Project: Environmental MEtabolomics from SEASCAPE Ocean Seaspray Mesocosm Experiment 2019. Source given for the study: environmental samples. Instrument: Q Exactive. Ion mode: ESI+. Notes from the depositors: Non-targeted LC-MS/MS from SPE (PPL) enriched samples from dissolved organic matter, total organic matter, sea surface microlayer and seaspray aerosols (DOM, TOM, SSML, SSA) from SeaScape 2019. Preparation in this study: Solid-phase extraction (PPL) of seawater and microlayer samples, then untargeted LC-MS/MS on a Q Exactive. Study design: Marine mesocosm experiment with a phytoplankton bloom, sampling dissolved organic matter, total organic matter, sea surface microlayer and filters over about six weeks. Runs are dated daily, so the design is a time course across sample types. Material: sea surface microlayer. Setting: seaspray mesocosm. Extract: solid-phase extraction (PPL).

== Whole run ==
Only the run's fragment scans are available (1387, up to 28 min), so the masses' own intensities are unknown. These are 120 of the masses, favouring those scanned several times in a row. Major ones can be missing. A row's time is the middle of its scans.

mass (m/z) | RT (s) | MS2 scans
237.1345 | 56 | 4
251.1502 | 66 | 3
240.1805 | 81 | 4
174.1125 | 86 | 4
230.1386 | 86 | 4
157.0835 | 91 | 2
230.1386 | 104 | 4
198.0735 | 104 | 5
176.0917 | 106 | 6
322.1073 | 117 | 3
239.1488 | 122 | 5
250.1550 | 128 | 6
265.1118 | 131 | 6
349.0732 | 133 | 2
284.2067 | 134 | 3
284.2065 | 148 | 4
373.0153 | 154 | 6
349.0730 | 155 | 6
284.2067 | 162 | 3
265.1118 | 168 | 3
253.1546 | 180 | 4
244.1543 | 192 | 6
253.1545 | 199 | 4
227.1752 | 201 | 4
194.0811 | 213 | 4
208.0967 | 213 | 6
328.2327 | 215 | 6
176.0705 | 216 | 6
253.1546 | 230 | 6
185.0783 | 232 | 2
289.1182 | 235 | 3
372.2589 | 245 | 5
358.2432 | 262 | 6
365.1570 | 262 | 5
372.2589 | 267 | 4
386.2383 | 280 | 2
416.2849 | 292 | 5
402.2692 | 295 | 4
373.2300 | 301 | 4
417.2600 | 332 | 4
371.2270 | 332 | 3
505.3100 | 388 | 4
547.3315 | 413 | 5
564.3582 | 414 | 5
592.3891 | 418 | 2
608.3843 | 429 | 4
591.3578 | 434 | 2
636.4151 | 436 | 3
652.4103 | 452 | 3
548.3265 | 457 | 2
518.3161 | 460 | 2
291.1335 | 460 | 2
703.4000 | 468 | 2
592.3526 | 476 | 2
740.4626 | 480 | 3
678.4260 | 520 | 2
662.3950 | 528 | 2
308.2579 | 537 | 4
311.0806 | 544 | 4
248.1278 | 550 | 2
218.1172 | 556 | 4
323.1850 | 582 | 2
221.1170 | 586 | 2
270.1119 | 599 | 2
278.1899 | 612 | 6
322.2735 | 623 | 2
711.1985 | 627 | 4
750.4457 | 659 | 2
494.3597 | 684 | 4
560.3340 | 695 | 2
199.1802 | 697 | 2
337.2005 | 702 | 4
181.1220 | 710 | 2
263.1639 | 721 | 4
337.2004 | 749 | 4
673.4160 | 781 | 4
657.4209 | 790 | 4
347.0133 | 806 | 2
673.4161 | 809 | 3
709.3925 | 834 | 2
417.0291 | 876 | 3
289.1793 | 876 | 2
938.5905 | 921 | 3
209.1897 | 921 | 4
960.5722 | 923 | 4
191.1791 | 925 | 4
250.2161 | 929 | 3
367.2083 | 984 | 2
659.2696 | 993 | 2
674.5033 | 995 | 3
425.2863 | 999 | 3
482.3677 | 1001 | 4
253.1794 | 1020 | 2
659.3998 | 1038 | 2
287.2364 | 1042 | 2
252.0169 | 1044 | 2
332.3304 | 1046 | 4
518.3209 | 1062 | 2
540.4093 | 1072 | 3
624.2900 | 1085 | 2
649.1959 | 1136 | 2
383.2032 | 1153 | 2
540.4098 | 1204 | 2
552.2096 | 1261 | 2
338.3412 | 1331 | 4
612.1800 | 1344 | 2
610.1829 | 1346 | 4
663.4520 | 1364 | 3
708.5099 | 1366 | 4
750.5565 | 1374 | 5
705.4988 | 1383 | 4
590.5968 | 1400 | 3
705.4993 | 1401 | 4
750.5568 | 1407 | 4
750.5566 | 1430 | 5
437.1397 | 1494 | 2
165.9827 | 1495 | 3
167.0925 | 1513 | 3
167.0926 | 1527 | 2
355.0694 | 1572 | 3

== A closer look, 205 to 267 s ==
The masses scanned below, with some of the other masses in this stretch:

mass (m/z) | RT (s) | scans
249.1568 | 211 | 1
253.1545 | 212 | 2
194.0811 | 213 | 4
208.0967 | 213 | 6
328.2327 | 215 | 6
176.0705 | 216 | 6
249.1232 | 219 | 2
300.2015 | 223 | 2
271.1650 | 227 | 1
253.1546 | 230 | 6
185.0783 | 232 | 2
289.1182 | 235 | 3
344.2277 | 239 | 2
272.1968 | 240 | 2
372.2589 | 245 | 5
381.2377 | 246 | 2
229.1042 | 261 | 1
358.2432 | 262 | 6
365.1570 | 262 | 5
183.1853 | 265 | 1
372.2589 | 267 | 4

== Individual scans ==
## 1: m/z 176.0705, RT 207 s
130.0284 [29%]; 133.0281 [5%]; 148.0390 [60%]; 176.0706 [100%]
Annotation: Tentatively 2-ethylisoindole-1,3-dione, CCN1C(=O)c2ccccc2C1=O (C10H9NO2, [M+H]+).
Peak formulas, by exact mass: 133.0281 C8H5O2+ (C2H5N lost); 148.0390 C8H6NO2+ (C2H4 lost); 176.0706 C10H10NO2+ (precursor)
Candidates for C10H9NO2 [M+H]+, with the chance of each: 2-ethylisoindole-1,3-dione, CCN1C(=O)c2ccccc2C1=O 0.57; other 0.43

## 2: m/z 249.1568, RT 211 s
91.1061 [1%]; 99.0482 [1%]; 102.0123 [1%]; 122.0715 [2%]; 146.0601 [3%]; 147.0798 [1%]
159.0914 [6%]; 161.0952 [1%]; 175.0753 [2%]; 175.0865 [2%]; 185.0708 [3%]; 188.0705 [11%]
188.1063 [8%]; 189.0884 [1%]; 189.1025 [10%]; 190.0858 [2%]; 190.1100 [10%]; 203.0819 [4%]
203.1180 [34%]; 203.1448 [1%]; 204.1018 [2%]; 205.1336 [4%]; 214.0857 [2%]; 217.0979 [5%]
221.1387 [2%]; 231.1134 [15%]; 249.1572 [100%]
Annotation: Best ion formula, uncertain: C12H22N2NaO2+. This ion alone may not settle the call.

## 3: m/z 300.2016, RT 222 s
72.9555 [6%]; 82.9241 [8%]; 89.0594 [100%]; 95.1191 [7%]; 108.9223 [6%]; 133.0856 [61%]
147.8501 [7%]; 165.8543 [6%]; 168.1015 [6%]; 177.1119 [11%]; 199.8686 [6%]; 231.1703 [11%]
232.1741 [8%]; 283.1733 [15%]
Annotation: Likely Hexaethylene glycol, OCCOCCOCCOCCOCCOCCO (C12H26O7, [M+NH4]+). A better scan would help confirm this.
Peak formulas, by exact mass: 89.0594 C4H9O2+ (piece *CCOCCO); 133.0856 C6H13O3+ (piece *CCOCCOCCO); 168.1015 C9H14NO2+
Candidates for C12H26O7 [M+NH4]+, with the chance of each: Hexaethylene glycol, OCCOCCOCCOCCOCCOCCO 0.80; other 0.20

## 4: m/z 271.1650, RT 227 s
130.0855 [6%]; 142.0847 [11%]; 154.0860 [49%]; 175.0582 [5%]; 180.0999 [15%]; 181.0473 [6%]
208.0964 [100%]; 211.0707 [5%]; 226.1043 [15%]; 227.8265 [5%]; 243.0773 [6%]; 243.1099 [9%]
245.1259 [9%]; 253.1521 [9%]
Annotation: Composition C13H23N2O4+; not identified further. A better scan would help confirm this.
Peak formulas, by exact mass: 130.0855 C6H12NO2+ (C7H11NO2 lost); 154.0860 C8H12NO2+ (C5H11NO2 lost); 208.0964 C11H14NO3+
Candidates for C13H22N2O4 [M+H]+, with the chance of each: 2,4-diacetyl-N,N'-diethylpentanediamide, CCNC(=O)C(CC(C(C)=O)C(=O)NCC)C(C)=O 0.05; CN(C)C(=O)CC(=O)CCCC(=O)CC(=O)N(C)C (in silico) 0.05; other 0.90

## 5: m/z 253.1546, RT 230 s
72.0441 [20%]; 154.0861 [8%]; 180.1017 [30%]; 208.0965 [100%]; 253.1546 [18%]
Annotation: C13H21N2O3+; most likely C13H20N2O3 as [M+H]+. No structure assigned.
Peak formulas, by exact mass: 72.0441 C3H6NO+ (C10H15NO2 lost); 154.0861 C8H12NO2+ (C5H9NO lost); 180.1017 C10H14NO2+ (C3H7NO lost); 208.0965 C11H14NO3+ (C2H7N lost); 253.1546 C13H21N2O3+ (precursor)
Candidates for C13H20N2O3 [M+H]+, with the chance of each: COc1ccc(OC(=O)N(C)C)c(CN(C)C)c1 0.06; COc1ccc(CN(C)C)c(OC(=O)N(C)C)c1 0.04; other 0.90

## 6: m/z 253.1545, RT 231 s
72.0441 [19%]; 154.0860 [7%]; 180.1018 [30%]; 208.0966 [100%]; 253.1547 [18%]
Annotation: C13H21N2O3+; most likely C13H20N2O3 as [M+H]+. No structure assigned.
Peak formulas, by exact mass: 72.0441 C3H6NO+ (C10H15NO2 lost); 154.0860 C8H12NO2+ (C5H9NO lost); 180.1018 C10H14NO2+ (C3H7NO lost); 208.0966 C11H14NO3+ (C2H7N lost); 253.1547 C13H21N2O3+ (precursor)
Candidates for C13H20N2O3 [M+H]+, with the chance of each: COc1ccc(OC(=O)N(C)C)c(CN(C)C)c1 0.06; COc1ccc(CN(C)C)c(OC(=O)N(C)C)c1 0.04; other 0.90

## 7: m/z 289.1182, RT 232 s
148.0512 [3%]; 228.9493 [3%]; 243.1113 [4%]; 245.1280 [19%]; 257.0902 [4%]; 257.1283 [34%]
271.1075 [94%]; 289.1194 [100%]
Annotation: Precursor loses H2O to 271.1075, CO2 to 245.1280. Ranked ion formulas (unconfirmed): C15H17N2O4+, score 0.95. If right, neutral C15H16N2O4, [M+H]+. If C15H17N2O4+: peaks explained: 271.1075 C15H15N2O3+, 245.1280 C14H17N2O2+, 243.1113 C14H15N2O2+. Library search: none.

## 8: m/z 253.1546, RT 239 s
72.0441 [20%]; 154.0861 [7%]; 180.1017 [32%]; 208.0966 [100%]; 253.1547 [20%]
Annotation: C13H21N2O3+; most likely C13H20N2O3 as [M+H]+. No structure assigned.
Peak formulas, by exact mass: 72.0441 C3H6NO+ (C10H15NO2 lost); 154.0861 C8H12NO2+ (C5H9NO lost); 180.1017 C10H14NO2+ (C3H7NO lost); 208.0966 C11H14NO3+ (C2H7N lost); 253.1547 C13H21N2O3+ (precursor)
Candidates for C13H20N2O3 [M+H]+, with the chance of each: COc1ccc(OC(=O)N(C)C)c(CN(C)C)c1 0.06; COc1ccc(CN(C)C)c(OC(=O)N(C)C)c1 0.04; other 0.90

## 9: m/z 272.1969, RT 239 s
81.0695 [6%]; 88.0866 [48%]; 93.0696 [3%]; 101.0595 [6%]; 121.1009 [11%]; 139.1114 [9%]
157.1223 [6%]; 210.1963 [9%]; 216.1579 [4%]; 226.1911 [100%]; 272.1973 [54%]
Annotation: Best ion formula, uncertain: C13H26N3O3+.
Peak formulas, by exact mass: 81.0695 C6H9+ (C7H17N3O3 lost); 88.0866 C3H10N3+ (C10H16O3 lost); 101.0595 C5H9O2+ (C8H17N3O lost); 121.1009 C9H13+ (C4H13N3O3 lost); 139.1114 C9H15O+ (C4H11N3O2 lost); 157.1223 C9H17O2+ (C4H9N3O lost); 210.1963 C12H24N3+ (CH2O3 lost); 226.1911 C12H24N3O+ (CH2O2 lost); 272.1973 C13H26N3O3+ (precursor)

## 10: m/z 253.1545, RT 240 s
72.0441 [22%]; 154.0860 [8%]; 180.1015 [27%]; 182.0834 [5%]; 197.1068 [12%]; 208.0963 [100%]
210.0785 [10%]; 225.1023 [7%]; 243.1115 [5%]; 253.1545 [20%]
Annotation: C13H21N2O3+; most likely C13H20N2O3 as [M+H]+. No structure assigned.
Peak formulas, by exact mass: 72.0441 C3H6NO+ (C10H15NO2 lost); 154.0860 C8H12NO2+ (C5H9NO lost); 180.1015 C10H14NO2+ (C3H7NO lost); 208.0963 C11H14NO3+ (C2H7N lost); 253.1545 C13H21N2O3+ (precursor)
Candidates for C13H20N2O3 [M+H]+, with the chance of each: COc1ccc(OC(=O)N(C)C)c(CN(C)C)c1 0.06; COc1ccc(CN(C)C)c(OC(=O)N(C)C)c1 0.04; other 0.90

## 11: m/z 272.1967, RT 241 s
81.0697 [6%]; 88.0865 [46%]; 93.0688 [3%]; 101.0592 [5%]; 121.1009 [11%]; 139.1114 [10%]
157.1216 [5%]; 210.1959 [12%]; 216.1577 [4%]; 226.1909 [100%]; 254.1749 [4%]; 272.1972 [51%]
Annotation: Best ion formula, uncertain: C13H26N3O3+.
Peak formulas, by exact mass: 81.0697 C6H9+ (C7H17N3O3 lost); 88.0865 C3H10N3+ (C10H16O3 lost); 101.0592 C5H9O2+ (C8H17N3O lost); 121.1009 C9H13+ (C4H13N3O3 lost); 139.1114 C9H15O+ (C4H11N3O2 lost); 157.1216 C9H17O2+ (C4H9N3O lost); 210.1959 C12H24N3+ (CH2O3 lost); 226.1909 C12H24N3O+ (CH2O2 lost); 272.1972 C13H26N3O3+ (precursor)

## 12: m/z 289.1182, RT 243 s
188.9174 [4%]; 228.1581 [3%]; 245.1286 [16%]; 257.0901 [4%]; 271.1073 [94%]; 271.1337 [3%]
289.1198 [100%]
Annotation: Precursor loses H2O to 271.1073, CO2 to 245.1286. Ranked ion formulas (unconfirmed): C15H17N2O4+, score 0.91. If right, neutral C15H16N2O4, [M+H]+. If C15H17N2O4+: fragments: 271.1073 C15H15N2O3+, 245.1286 C14H17N2O2+. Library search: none.

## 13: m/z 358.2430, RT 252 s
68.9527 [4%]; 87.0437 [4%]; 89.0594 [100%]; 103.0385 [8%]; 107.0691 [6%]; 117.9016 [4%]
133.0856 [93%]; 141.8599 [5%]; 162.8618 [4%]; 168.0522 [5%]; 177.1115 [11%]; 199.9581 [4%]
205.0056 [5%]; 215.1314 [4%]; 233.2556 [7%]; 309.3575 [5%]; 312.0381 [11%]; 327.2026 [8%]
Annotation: Low-mass fragments fit 133.0856 C6H13O3+, 103.0385 C4H7O3+, 89.0594 C4H9O2+. Possible markers: 133.0856 (polyethylene glycol unit), 89.0594 (polyethylene glycol unit). No formula scored well. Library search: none.

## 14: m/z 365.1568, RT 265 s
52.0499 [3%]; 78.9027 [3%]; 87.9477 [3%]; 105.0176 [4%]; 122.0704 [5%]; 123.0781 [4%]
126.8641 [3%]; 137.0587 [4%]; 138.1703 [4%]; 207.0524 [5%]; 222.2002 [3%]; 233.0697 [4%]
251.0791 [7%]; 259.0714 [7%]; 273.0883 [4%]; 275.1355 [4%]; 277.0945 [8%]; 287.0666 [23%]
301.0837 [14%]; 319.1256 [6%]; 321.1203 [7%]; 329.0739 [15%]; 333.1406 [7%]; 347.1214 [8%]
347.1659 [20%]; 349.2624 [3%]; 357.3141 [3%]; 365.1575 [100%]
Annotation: Low-mass fragments fit 122.0704 C6H8N3+, 105.0176 C3H5O4+. No formula scored well. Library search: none.

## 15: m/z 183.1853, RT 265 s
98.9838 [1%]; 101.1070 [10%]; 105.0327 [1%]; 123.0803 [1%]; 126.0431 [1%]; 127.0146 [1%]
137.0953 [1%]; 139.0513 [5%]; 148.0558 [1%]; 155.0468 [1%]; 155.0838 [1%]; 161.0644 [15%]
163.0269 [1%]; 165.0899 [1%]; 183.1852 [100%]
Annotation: Best ion formula, uncertain: C11H23N2+. A better scan would help confirm this.

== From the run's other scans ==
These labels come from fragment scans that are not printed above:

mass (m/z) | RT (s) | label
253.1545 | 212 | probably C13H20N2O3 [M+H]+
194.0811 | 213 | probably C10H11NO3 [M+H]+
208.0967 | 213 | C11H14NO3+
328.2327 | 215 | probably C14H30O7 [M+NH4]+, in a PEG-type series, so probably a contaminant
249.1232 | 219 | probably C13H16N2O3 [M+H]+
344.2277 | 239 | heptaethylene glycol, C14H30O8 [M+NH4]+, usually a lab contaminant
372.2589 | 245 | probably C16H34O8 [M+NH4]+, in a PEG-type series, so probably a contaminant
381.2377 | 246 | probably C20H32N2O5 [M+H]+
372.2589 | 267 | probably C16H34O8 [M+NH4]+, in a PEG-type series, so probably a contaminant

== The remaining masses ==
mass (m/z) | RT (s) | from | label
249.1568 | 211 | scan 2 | tentatively C12H22N2NaO2+
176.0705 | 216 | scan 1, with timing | tentatively 2-ethylisoindole-1,3-dione, C10H9NO2 [M+H]+, though it may just be [M+H-H2O]+ of the molecule that gives 194.0811 (C10H11NO3)
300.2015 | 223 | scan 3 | likely Hexaethylene glycol, C12H26O7 [M+NH4]+, usually a lab contaminant
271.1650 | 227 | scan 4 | probably C13H23N2O4+
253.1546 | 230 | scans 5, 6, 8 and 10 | probably C13H20N2O3 [M+H]+
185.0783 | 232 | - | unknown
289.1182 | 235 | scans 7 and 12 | unknown
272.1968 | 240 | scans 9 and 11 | tentatively C13H26N3O3+
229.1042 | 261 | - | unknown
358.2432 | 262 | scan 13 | unknown
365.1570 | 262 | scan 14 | unknown
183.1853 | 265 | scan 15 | tentatively C11H23N2+